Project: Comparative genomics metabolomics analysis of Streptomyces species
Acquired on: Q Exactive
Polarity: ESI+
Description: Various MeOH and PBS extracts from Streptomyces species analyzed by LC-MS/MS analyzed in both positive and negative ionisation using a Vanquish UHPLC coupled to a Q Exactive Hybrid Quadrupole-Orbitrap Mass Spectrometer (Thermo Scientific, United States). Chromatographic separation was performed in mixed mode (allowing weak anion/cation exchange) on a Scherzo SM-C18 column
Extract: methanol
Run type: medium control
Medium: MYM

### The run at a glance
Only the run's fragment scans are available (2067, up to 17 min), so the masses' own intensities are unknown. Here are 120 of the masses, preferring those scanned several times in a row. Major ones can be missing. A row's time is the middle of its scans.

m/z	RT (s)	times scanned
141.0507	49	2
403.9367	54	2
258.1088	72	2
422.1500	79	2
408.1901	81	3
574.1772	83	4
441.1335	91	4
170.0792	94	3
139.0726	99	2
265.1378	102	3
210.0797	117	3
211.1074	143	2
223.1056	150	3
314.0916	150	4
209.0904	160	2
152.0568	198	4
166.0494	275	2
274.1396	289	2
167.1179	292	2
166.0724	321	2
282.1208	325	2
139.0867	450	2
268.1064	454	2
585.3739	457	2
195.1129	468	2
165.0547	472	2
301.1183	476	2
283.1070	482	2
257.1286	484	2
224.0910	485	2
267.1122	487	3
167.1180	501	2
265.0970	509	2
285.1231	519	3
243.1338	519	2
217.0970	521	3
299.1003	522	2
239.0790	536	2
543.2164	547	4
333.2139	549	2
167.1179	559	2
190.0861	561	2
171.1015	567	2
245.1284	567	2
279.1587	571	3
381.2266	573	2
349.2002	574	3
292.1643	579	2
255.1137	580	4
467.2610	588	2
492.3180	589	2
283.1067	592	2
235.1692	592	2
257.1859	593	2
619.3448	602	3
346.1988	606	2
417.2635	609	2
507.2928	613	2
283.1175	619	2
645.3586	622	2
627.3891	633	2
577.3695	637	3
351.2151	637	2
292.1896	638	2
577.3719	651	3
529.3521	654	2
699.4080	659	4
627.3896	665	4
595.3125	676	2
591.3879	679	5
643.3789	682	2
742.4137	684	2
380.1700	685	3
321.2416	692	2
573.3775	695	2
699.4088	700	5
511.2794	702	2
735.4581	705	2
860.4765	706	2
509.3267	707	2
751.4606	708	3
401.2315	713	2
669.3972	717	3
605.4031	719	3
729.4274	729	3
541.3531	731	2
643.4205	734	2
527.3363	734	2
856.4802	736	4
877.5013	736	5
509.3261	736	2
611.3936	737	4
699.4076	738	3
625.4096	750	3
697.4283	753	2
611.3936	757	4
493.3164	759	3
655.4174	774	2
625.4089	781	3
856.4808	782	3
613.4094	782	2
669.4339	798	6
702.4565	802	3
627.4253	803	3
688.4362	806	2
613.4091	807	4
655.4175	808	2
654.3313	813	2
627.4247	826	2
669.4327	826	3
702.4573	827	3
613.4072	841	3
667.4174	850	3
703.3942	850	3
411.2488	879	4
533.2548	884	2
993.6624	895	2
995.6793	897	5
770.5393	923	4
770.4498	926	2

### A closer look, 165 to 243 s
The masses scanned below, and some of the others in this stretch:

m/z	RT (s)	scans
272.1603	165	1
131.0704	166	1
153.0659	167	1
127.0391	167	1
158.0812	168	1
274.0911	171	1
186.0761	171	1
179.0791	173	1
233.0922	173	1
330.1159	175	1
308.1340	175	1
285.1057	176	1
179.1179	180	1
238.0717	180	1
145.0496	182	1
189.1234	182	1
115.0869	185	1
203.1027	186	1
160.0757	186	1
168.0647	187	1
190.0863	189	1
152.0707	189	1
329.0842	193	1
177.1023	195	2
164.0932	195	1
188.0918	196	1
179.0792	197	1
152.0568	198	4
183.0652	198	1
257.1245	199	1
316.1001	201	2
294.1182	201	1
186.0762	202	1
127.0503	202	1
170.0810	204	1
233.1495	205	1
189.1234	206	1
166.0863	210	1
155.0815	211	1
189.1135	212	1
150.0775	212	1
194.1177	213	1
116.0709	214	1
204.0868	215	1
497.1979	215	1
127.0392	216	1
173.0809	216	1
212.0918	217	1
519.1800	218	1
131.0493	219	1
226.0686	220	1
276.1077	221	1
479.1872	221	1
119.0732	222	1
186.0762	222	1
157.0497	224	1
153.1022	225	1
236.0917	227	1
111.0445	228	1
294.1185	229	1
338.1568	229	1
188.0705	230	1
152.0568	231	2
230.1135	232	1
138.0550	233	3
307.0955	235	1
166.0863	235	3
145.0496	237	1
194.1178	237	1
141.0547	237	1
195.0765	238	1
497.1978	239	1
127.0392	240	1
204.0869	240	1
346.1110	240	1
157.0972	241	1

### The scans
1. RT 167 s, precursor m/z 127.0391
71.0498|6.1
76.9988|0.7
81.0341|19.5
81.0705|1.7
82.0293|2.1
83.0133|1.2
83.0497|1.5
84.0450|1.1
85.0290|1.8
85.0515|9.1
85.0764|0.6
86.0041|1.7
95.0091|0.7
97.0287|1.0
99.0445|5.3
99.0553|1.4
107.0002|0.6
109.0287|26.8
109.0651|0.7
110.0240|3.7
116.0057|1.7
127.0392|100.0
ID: Ion formula C6H7O3+; adduct and structure open. (p = 1.00).
Annotated peaks:
  71.0498 C4H7O+ loss of C2O2
  81.0341 C5H5O+ loss of CH2O2
  83.0133 C4H3O2+ loss of C2H4O
  83.0497 C5H7O+ loss of CO2
  85.0290 C4H5O2+ loss of C2H2O
  99.0445 C5H7O2+ loss of CO
  109.0287 C6H5O2+ loss of H2O
  127.0392 precursor

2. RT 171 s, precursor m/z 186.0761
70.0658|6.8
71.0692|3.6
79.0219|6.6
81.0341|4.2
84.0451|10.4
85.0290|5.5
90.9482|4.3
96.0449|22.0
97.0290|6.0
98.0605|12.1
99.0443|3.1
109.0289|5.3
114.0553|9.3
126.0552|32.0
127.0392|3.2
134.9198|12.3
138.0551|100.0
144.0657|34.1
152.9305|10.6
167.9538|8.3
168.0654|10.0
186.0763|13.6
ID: Ion formula C8H12NO4+; adduct and structure open. (p = 1.00). Class: Organooxygen compounds.
Annotated peaks:
  70.0658 C4H8N+
  81.0341 C5H5O+
  84.0451 C4H6NO+
  85.0290 C4H5O2+
  96.0449 C5H6NO+ loss of C3H6O3
  97.0290 C5H5O2+ loss of C3H7NO2
  98.0605 C5H8NO+ loss of C3H4O3
  109.0289 C6H5O2+ loss of C2H7NO2
  114.0553 C5H8NO2+ loss of C3H4O2
  126.0552 C6H8NO2+ loss of C2H4O2
  138.0551 C7H8NO2+ loss of CH4O2
  144.0657 C6H10NO3+ loss of C2H2O
  168.0654 C8H10NO3+ loss of H2O
  186.0763 precursor

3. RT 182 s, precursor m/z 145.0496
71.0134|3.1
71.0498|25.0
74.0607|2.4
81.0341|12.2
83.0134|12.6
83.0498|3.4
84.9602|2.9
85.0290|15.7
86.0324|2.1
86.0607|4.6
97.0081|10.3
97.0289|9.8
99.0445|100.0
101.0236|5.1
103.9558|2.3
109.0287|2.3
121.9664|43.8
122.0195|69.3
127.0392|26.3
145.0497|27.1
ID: Ion formula C6H9O4+; adduct and structure open. (p = 1.00).
Annotated peaks:
  71.0498 C4H7O+ loss of C2H2O3
  81.0341 C5H5O+ loss of CH2O2 + H2O
  83.0134 C4H3O2+ loss of C2H6O2
  85.0290 C4H5O2+ loss of C2H4O2
  97.0289 C5H5O2+ loss of CH4O2
  99.0445 C5H7O2+ loss of CH2O2
  101.0236 C4H5O3+ loss of C2H4O
  127.0392 C6H7O3+ loss of H2O
  145.0497 precursor

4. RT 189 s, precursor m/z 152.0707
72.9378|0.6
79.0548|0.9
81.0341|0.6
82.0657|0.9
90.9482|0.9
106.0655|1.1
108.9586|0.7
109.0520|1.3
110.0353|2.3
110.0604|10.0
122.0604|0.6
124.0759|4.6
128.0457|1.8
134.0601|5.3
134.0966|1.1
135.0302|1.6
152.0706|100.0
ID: Ion formula C8H10NO2+; adduct and structure open. (p = 0.99).
Annotated peaks:
  79.0548 C6H7+ loss of C2H3NO2
  81.0341 C5H5O+ loss of C3H5NO
  82.0657 C5H8N+ loss of C3H2O2
  106.0655 C7H8N+ loss of CH2O2
  109.0520 C6H7NO+•
  110.0604 C6H8NO+ loss of C2H2O
  122.0604 C7H8NO+ loss of CH2O
  124.0759 C7H10NO+ loss of CO
  134.0601 C8H8NO+ loss of H2O
  152.0706 precursor

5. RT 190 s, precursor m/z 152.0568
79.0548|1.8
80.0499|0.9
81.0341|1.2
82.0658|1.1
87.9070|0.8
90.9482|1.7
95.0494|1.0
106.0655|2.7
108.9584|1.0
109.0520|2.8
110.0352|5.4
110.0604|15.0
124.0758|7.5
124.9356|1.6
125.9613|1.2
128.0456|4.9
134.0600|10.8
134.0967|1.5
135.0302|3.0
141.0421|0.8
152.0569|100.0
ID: Ion formula C5H6N5O+; adduct and structure open.

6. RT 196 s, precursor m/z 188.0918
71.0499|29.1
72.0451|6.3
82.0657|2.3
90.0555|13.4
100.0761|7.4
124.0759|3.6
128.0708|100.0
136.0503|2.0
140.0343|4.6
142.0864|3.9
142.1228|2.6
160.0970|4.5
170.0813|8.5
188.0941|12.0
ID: Ion C8H14NO4+, likely [M+H]+ of C8H13NO4; structure open. (p = 0.75).
Annotated peaks:
  71.0499 C4H7O+
  72.0451 C3H6NO+
  90.0555 C3H8NO2+ loss of C5H6O2
  100.0761 C5H10NO+ loss of C3H4O3
  128.0708 C6H10NO2+ loss of C2H4O2
  140.0343 C6H6NO3+
  160.0970 C7H14NO3+ loss of CO
  170.0813 C8H12NO3+ loss of H2O
  188.0941 precursor

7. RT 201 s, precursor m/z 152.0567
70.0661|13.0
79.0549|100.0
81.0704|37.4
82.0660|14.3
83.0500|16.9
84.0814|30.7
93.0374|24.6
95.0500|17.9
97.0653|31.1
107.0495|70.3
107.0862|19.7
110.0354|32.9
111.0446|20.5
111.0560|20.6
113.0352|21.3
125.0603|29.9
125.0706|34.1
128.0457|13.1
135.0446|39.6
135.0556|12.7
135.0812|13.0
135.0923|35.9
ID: Tentative composition C5H6N5O+. Some main peaks are unassigned, so the spectrum may be mixed.

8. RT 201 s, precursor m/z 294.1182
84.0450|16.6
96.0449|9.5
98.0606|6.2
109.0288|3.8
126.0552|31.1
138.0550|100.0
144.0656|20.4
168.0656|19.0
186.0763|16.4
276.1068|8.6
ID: Putatively N-Acetylmuramic Acid (C11H19NO8, [M+H]+): CC(=O)NC1C(O)OC(CO)C(O)C1OC(C)C(=O)O. (Organic oxygen compounds / Organooxygen compounds).
Annotated peaks:
  84.0450 C4H6NO+
  96.0449 C5H6NO+
  98.0606 C5H8NO+
  109.0288 C6H5O2+
  126.0552 C6H8NO2+
  138.0550 C7H8NO2+
  144.0656 C6H10NO3+
  168.0656 C8H10NO3+
  186.0763 C8H12NO4+

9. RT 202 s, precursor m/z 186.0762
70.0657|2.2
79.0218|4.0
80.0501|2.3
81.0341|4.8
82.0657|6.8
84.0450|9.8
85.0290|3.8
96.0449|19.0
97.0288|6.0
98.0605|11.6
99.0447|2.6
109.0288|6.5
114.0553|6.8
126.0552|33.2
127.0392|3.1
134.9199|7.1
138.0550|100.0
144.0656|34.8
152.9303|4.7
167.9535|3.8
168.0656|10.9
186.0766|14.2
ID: Ion formula C8H12NO4+; adduct and structure open. (p = 1.00). Class: Organooxygen compounds.
Annotated peaks:
  81.0341 C5H5O+
  82.0657 C5H8N+
  84.0450 C4H6NO+
  96.0449 C5H6NO+ loss of C3H6O3
  97.0288 C5H5O2+ loss of C3H7NO2
  98.0605 C5H8NO+ loss of C3H4O3
  109.0288 C6H5O2+ loss of C2H7NO2
  114.0553 C5H8NO2+ loss of C3H4O2
  126.0552 C6H8NO2+ loss of C2H4O2
  138.0550 C7H8NO2+ loss of CH4O2
  144.0656 C6H10NO3+ loss of C2H2O
  168.0656 C8H10NO3+ loss of H2O
  186.0766 precursor

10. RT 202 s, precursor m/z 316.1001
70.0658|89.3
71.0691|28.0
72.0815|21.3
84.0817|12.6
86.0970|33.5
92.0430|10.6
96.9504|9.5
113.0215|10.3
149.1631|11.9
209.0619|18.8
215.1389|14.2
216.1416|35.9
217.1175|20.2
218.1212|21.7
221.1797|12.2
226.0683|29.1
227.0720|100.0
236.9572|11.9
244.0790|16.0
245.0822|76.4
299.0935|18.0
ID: Appears at about the same time as scan 8, and the two masses fit one molecule, C11H19NO8, as [M+H]+ there and [M+Na]+ here. So this ion is probably C11H19NNaO8+.

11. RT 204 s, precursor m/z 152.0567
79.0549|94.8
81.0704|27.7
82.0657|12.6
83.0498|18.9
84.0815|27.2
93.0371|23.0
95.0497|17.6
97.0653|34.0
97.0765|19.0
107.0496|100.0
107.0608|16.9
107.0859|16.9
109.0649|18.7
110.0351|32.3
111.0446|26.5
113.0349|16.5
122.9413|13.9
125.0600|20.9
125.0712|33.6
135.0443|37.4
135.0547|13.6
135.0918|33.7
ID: Tentative composition C5H6N5O+. Some main peaks are unassigned, so the spectrum may be mixed.

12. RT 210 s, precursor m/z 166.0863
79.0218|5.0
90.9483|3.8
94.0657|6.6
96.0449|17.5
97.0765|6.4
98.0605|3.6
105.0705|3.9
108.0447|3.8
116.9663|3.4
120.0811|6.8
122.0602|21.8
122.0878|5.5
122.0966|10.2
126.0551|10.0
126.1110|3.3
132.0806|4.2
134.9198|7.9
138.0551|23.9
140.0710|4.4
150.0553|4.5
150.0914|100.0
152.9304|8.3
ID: Ion C9H12NO2+, likely [M+H]+ of C9H11NO2; structure open.

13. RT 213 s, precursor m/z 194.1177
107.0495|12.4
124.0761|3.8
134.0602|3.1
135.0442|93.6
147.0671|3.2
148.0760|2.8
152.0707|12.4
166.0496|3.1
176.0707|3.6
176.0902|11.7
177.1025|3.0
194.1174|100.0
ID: Ion formula C11H16NO2+; adduct and structure open. (p = 1.00).
Annotated peaks:
  107.0495 C7H7O+ loss of C4H9NO
  124.0761 C7H10NO+ loss of C4H6O
  135.0442 C8H7O2+ loss of C3H9N
  152.0707 C8H10NO2+ loss of C3H6
  194.1174 precursor
Candidates, with the chance of each:
  isoproterenol, CC(C)NCC(O)c1ccc(O)c(O)c1 as [M+H-H2O]+: 0.14
  2-phenyl-2-(propan-2-ylamino)acetic acid, CC(C)NC(C(=O)O)c1ccccc1 as [M+H]+: 0.06
  (4-carboxyphenyl)methyl-trimethylazanium, C[N+](C)(C)Cc1ccc(C(=O)O)cc1 as [M]+: 0.05
  2-phenyl-2-(propylamino)acetic acid, CCCNC(C(=O)O)c1ccccc1 as [M+H]+: 0.04
  none of these: 0.71

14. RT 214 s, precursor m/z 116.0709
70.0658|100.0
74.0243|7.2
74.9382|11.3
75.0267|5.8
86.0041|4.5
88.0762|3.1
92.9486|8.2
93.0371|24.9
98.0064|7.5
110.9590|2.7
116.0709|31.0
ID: Ion C5H10NO2+, likely [M+H]+ of C5H9NO2; structure open. (p = 0.94).
Annotated peaks:
  70.0658 C4H8N+ loss of CH2O2
  74.0243 C2H4NO2+ loss of C3H6
  116.0709 precursor
Candidates for C5H9NO2 [M+H]+, with the chance of each:
  Proline, O=C(O)C1CCCN1: 0.39
  none of these: 0.61

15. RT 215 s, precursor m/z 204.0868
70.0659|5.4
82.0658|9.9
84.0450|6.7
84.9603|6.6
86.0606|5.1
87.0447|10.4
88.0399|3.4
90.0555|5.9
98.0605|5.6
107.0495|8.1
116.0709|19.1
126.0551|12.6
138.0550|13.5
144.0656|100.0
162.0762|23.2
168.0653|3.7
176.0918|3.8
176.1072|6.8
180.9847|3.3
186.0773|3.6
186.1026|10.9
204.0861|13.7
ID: Ion formula C8H14NO5+; adduct and structure open. (p = 1.00).
Annotated peaks:
  70.0659 C4H8N+
  82.0658 C5H8N+
  84.0450 C4H6NO+
  86.0606 C4H8NO+
  87.0447 C4H7O2+
  90.0555 C3H8NO2+
  98.0605 C5H8NO+
  107.0495 C7H7O+
  116.0709 C5H10NO2+ loss of C3H4O3
  126.0551 C6H8NO2+ loss of C2H6O3
  138.0550 C7H8NO2+
  144.0656 C6H10NO3+ loss of C2H4O2
  162.0762 C6H12NO4+ loss of C2H2O
  204.0861 precursor

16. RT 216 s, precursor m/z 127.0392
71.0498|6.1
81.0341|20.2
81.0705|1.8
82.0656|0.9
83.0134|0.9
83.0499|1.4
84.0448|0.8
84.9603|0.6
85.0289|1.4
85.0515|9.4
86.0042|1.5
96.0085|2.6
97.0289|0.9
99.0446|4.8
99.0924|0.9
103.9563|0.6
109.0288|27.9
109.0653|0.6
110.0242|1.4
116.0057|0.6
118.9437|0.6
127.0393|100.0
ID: Ion formula C6H7O3+; adduct and structure open. (p = 1.00).
Annotated peaks:
  71.0498 C4H7O+ loss of C2O2
  81.0341 C5H5O+ loss of CH2O2
  83.0499 C5H7O+ loss of CO2
  85.0289 C4H5O2+ loss of C2H2O
  99.0446 C5H7O2+ loss of CO
  109.0288 C6H5O2+ loss of H2O
  127.0393 precursor

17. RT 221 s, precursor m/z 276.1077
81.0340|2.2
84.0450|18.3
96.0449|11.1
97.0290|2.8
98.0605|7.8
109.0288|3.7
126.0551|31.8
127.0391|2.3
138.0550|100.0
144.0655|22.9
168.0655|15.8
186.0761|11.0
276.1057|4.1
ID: Ion formula C11H18NO7+; adduct and structure open. (p = 1.00). Class: Organooxygen compounds.
Annotated peaks:
  84.0450 C4H6NO+
  96.0449 C5H6NO+
  98.0605 C5H8NO+
  126.0551 C6H8NO2+
  138.0550 C7H8NO2+
  144.0655 C6H10NO3+
  168.0655 C8H10NO3+
  186.0761 C8H12NO4+ loss of C3H6O3
  276.1057 precursor

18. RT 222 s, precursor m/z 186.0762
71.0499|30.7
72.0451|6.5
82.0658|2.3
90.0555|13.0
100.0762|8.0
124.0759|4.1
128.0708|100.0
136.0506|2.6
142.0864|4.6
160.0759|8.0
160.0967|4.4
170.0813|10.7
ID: Ion formula C8H12NO4+; adduct and structure open. (p = 1.00).
Annotated peaks:
  71.0499 C4H7O+
  72.0451 C3H6NO+
  90.0555 C3H8NO2+ loss of C5H4O2
  100.0762 C5H10NO+ loss of C3H2O3
  124.0759 C7H10NO+ loss of CH2O3
  128.0708 C6H10NO2+ loss of C2H2O2
  142.0864 C7H12NO2+ loss of CO2

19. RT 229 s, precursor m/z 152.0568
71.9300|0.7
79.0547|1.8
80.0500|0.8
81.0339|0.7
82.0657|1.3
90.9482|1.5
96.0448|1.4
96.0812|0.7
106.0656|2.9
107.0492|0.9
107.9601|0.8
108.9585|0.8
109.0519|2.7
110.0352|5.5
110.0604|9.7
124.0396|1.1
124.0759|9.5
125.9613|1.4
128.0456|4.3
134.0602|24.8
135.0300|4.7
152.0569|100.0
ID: Ion formula C5H6N5O+; adduct and structure open.

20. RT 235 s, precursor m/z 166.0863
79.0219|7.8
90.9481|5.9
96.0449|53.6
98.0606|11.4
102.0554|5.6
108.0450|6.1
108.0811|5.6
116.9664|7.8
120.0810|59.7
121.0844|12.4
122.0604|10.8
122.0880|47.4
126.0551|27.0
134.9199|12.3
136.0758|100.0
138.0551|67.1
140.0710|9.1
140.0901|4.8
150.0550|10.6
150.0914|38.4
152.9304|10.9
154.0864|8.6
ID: Ion C9H12NO2+, likely [M+H]+ of C9H11NO2; structure open. (p = 0.78).
Annotated peaks:
  96.0449 C5H6NO+ loss of C4H6O
  98.0606 C5H8NO+ loss of C4H4O
  102.0554 C4H8NO2+ loss of C5H4
  108.0450 C6H6NO+ loss of C3H6O
  108.0811 C7H10N+ loss of C2H2O2
  120.0810 C8H10N+ loss of CH2O2
  122.0604 C7H8NO+ loss of C2H4O
  126.0551 C6H8NO2+ loss of C3H4
  136.0758 C8H10NO+ loss of CH2O
  138.0551 C7H8NO2+ loss of C2H4
  140.0710 C7H10NO2+ loss of C2H2
  150.0550 C8H8NO2+ loss of CH4

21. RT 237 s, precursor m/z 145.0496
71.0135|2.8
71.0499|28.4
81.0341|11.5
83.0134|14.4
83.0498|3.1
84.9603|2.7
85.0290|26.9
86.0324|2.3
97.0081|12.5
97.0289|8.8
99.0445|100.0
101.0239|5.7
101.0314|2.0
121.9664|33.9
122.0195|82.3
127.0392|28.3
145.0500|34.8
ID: Ion formula C6H9O4+; adduct and structure open. (p = 1.00).
Annotated peaks:
  71.0499 C4H7O+ loss of C2H2O3
  81.0341 C5H5O+ loss of CH2O2 + H2O
  83.0134 C4H3O2+ loss of C2H6O2
  85.0290 C4H5O2+ loss of C2H4O2
  97.0289 C5H5O2+ loss of CH4O2
  99.0445 C5H7O2+ loss of CH2O2
  101.0239 C4H5O3+ loss of C2H4O
  127.0392 C6H7O3+ loss of H2O
  145.0500 precursor

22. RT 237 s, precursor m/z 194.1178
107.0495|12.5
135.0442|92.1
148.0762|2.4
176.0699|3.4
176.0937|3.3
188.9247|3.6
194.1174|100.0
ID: Ion formula C11H16NO2+; adduct and structure open. (p = 0.99).
Annotated peaks:
  107.0495 C7H7O+ loss of C4H9NO
  135.0442 C8H7O2+ loss of C3H9N
  194.1174 precursor

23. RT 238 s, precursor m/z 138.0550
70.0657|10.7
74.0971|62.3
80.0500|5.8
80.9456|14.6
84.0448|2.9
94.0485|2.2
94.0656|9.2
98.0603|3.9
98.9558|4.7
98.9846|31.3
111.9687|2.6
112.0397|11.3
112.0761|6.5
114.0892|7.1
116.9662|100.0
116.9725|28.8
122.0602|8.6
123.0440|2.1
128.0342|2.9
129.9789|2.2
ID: Ion formula C7H8NO2+; adduct and structure open. Some main peaks are unassigned, so the spectrum may be mixed.

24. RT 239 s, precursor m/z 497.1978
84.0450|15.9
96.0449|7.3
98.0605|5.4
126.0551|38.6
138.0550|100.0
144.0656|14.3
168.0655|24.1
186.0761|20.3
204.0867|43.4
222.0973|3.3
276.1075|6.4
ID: (NAG)(NAM)-None, C19H32N2O13, [M+H]+, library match (level 2). SMILES CC(=O)NC1C(OC2C(CO)OC(O)C(NC(C)=O)C2OC(C)C(=O)O)OC(CO)C(O)C1O. Belongs to Organic oxygen compounds / Organooxygen compounds.
Annotated peaks:
  84.0450 C4H6NO+
  98.0605 C5H8NO+
  126.0551 C6H8NO2+
  138.0550 C7H8NO2+
  144.0656 C6H10NO3+
  168.0655 C8H10NO3+
  186.0761 C8H12NO4+
  204.0867 C8H14NO5+ HexNAc oxonium
  276.1075 C11H18NO7+ (piece *C1C(CO)OC(O)C(NC(C)=O)C1OC(C)C(=O)O)

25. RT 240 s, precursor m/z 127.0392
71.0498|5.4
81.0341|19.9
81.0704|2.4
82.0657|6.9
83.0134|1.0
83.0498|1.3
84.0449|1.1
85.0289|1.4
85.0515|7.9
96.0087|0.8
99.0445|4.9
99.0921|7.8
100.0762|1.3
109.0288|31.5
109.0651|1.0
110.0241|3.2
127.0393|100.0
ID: Ion formula C6H7O3+; adduct and structure open. (p = 1.00).
Annotated peaks:
  71.0498 C4H7O+ loss of C2O2
  81.0341 C5H5O+ loss of CH2O2
  83.0498 C5H7O+ loss of CO2
  85.0289 C4H5O2+ loss of C2H2O
  99.0445 C5H7O2+ loss of CO
  109.0288 C6H5O2+ loss of H2O
  127.0393 precursor

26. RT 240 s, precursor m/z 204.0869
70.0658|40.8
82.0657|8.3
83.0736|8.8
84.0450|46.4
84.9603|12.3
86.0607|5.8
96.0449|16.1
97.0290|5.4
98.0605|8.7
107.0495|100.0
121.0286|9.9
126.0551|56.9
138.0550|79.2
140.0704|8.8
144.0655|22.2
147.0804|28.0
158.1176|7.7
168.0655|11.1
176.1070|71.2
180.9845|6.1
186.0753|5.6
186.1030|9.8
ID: Ion formula C8H14NO5+; adduct and structure open. (p = 1.00).
Annotated peaks:
  70.0658 C4H8N+
  82.0657 C5H8N+
  84.0450 C4H6NO+
  86.0607 C4H8NO+
  96.0449 C5H6NO+
  97.0290 C5H5O2+
  98.0605 C5H8NO+
  107.0495 C7H7O+
  121.0286 C7H5O2+
  126.0551 C6H8NO2+ loss of C2H6O3
  138.0550 C7H8NO2+
  140.0704 C7H10NO2+ loss of CH2O2 + H2O
  144.0655 C6H10NO3+ loss of C2H4O2
  168.0655 C8H10NO3+ loss of 2 H2O

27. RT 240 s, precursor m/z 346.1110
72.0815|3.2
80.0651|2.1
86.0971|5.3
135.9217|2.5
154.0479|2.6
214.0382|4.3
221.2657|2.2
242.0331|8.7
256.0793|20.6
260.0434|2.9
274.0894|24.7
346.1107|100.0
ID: Ion C12H21NNaO9+, likely [M+Na]+ of C12H21NO9; structure open. (p = 0.97). Class: Organooxygen compounds.
Annotated peaks:
  72.0815 C4H10N+
  86.0971 C5H12N+
  154.0479 C5H9NNaO3+
  256.0793 C9H15NNaO6+ loss of C3H6O3
  274.0894 C9H17NNaO7+ loss of C3H4O2
  346.1107 precursor

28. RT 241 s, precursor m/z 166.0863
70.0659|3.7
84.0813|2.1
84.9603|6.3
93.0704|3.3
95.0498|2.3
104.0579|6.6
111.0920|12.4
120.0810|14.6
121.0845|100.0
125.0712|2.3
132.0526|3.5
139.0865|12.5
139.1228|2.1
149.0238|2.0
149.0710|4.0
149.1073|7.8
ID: Ion C9H12NO2+, likely [M+H]+ of C9H11NO2; structure open. Some main peaks are unassigned, so the spectrum may be mixed.

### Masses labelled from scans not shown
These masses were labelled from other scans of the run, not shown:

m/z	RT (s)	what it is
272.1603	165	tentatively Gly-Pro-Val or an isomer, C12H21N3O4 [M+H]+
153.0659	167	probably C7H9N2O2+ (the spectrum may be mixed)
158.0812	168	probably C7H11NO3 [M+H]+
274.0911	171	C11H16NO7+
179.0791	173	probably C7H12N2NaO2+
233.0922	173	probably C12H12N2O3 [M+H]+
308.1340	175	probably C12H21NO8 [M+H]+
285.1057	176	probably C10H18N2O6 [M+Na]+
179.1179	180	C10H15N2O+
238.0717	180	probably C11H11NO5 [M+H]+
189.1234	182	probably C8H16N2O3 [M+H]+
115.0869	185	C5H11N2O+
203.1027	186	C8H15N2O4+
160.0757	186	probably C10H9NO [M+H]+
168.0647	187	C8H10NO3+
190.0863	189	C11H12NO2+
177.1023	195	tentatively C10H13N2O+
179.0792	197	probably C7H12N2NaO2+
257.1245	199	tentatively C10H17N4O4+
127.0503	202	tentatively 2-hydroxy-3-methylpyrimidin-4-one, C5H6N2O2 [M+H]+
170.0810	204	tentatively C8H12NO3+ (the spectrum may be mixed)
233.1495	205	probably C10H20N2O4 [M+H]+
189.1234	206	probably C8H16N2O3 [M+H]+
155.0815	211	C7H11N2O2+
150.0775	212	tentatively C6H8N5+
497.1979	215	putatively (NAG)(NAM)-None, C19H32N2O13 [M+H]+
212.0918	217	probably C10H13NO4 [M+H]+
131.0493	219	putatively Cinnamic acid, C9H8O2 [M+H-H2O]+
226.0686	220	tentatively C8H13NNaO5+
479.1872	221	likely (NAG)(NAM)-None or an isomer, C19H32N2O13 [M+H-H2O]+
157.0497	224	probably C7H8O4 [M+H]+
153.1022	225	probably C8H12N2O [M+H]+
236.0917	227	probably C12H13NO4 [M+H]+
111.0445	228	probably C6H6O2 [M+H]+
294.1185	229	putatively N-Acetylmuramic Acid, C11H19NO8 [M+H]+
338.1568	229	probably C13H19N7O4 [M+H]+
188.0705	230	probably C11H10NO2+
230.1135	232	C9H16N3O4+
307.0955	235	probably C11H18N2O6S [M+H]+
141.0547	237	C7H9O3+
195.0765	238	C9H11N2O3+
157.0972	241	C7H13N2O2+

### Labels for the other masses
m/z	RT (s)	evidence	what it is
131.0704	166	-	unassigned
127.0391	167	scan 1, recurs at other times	C6H7O3+ (perhaps background, or a peak's tail)
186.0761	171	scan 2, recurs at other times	C8H12NO4+ (perhaps background, or a peak's tail)
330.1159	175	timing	probably [M+Na]+ of the molecule that gives 308.1340 (C12H21NO8)
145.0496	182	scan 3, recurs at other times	C6H9O4+ (perhaps background, or a peak's tail)
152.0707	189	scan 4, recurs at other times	C8H10NO2+ (perhaps background, or a peak's tail)
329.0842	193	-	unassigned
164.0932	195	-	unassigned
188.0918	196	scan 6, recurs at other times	probably C8H13NO4 [M+H]+ (perhaps background, or a peak's tail)
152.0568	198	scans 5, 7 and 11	probably C5H6N5O+
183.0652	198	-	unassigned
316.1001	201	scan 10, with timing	probably [M+Na]+ of the molecule that gives 294.1182 (putatively N-Acetylmuramic Acid)
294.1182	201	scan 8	putatively N-Acetylmuramic Acid, C11H19NO8 [M+H]+
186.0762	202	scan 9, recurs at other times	C8H12NO4+ (perhaps background, or a peak's tail)
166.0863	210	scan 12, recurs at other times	probably C9H11NO2 [M+H]+ (perhaps background, or a peak's tail)
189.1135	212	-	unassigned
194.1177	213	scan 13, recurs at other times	C11H16NO2+ (perhaps background, or a peak's tail)
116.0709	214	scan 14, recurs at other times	probably C5H9NO2 [M+H]+ (perhaps background, or a peak's tail)
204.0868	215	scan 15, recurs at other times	C8H14NO5+ (perhaps background, or a peak's tail)
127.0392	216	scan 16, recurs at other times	C6H7O3+ (perhaps background, or a peak's tail)
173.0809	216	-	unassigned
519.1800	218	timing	probably [M+Na]+ of the molecule that gives 497.1979 (putatively (NAG)(NAM)-None)
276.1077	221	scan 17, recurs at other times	C11H18NO7+ (perhaps background, or a peak's tail)
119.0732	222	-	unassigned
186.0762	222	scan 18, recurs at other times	C8H12NO4+ (perhaps background, or a peak's tail)
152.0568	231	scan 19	probably C5H6N5O+
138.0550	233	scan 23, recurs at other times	probably C7H8NO2+ (the spectrum may be mixed) (perhaps background, or a peak's tail)
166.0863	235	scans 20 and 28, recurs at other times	probably C9H11NO2 [M+H]+ (perhaps background, or a peak's tail)
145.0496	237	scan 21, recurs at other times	C6H9O4+ (perhaps background, or a peak's tail)
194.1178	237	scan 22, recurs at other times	C11H16NO2+ (perhaps background, or a peak's tail)
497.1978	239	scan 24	putatively (NAG)(NAM)-None, C19H32N2O13 [M+H]+
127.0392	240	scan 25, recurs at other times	C6H7O3+ (perhaps background, or a peak's tail)
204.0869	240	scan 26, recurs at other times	C8H14NO5+ (perhaps background, or a peak's tail)
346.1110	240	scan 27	probably C12H21NO9 [M+Na]+

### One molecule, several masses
- At 175 s, 2 masses probably come from one molecule, C12H21NO8: 308.1340 [M+H]+ and 330.1159 [M+Na]+.
- At 201 s, 2 masses probably come from one molecule, putatively N-Acetylmuramic Acid (C11H19NO8): 294.1182 [M+H]+ and 316.1001 [M+Na]+.
- At 215 s, 2 masses probably come from one molecule, putatively (NAG)(NAM)-None (C19H32N2O13): 497.1979 [M+H]+ and 519.1800 [M+Na]+.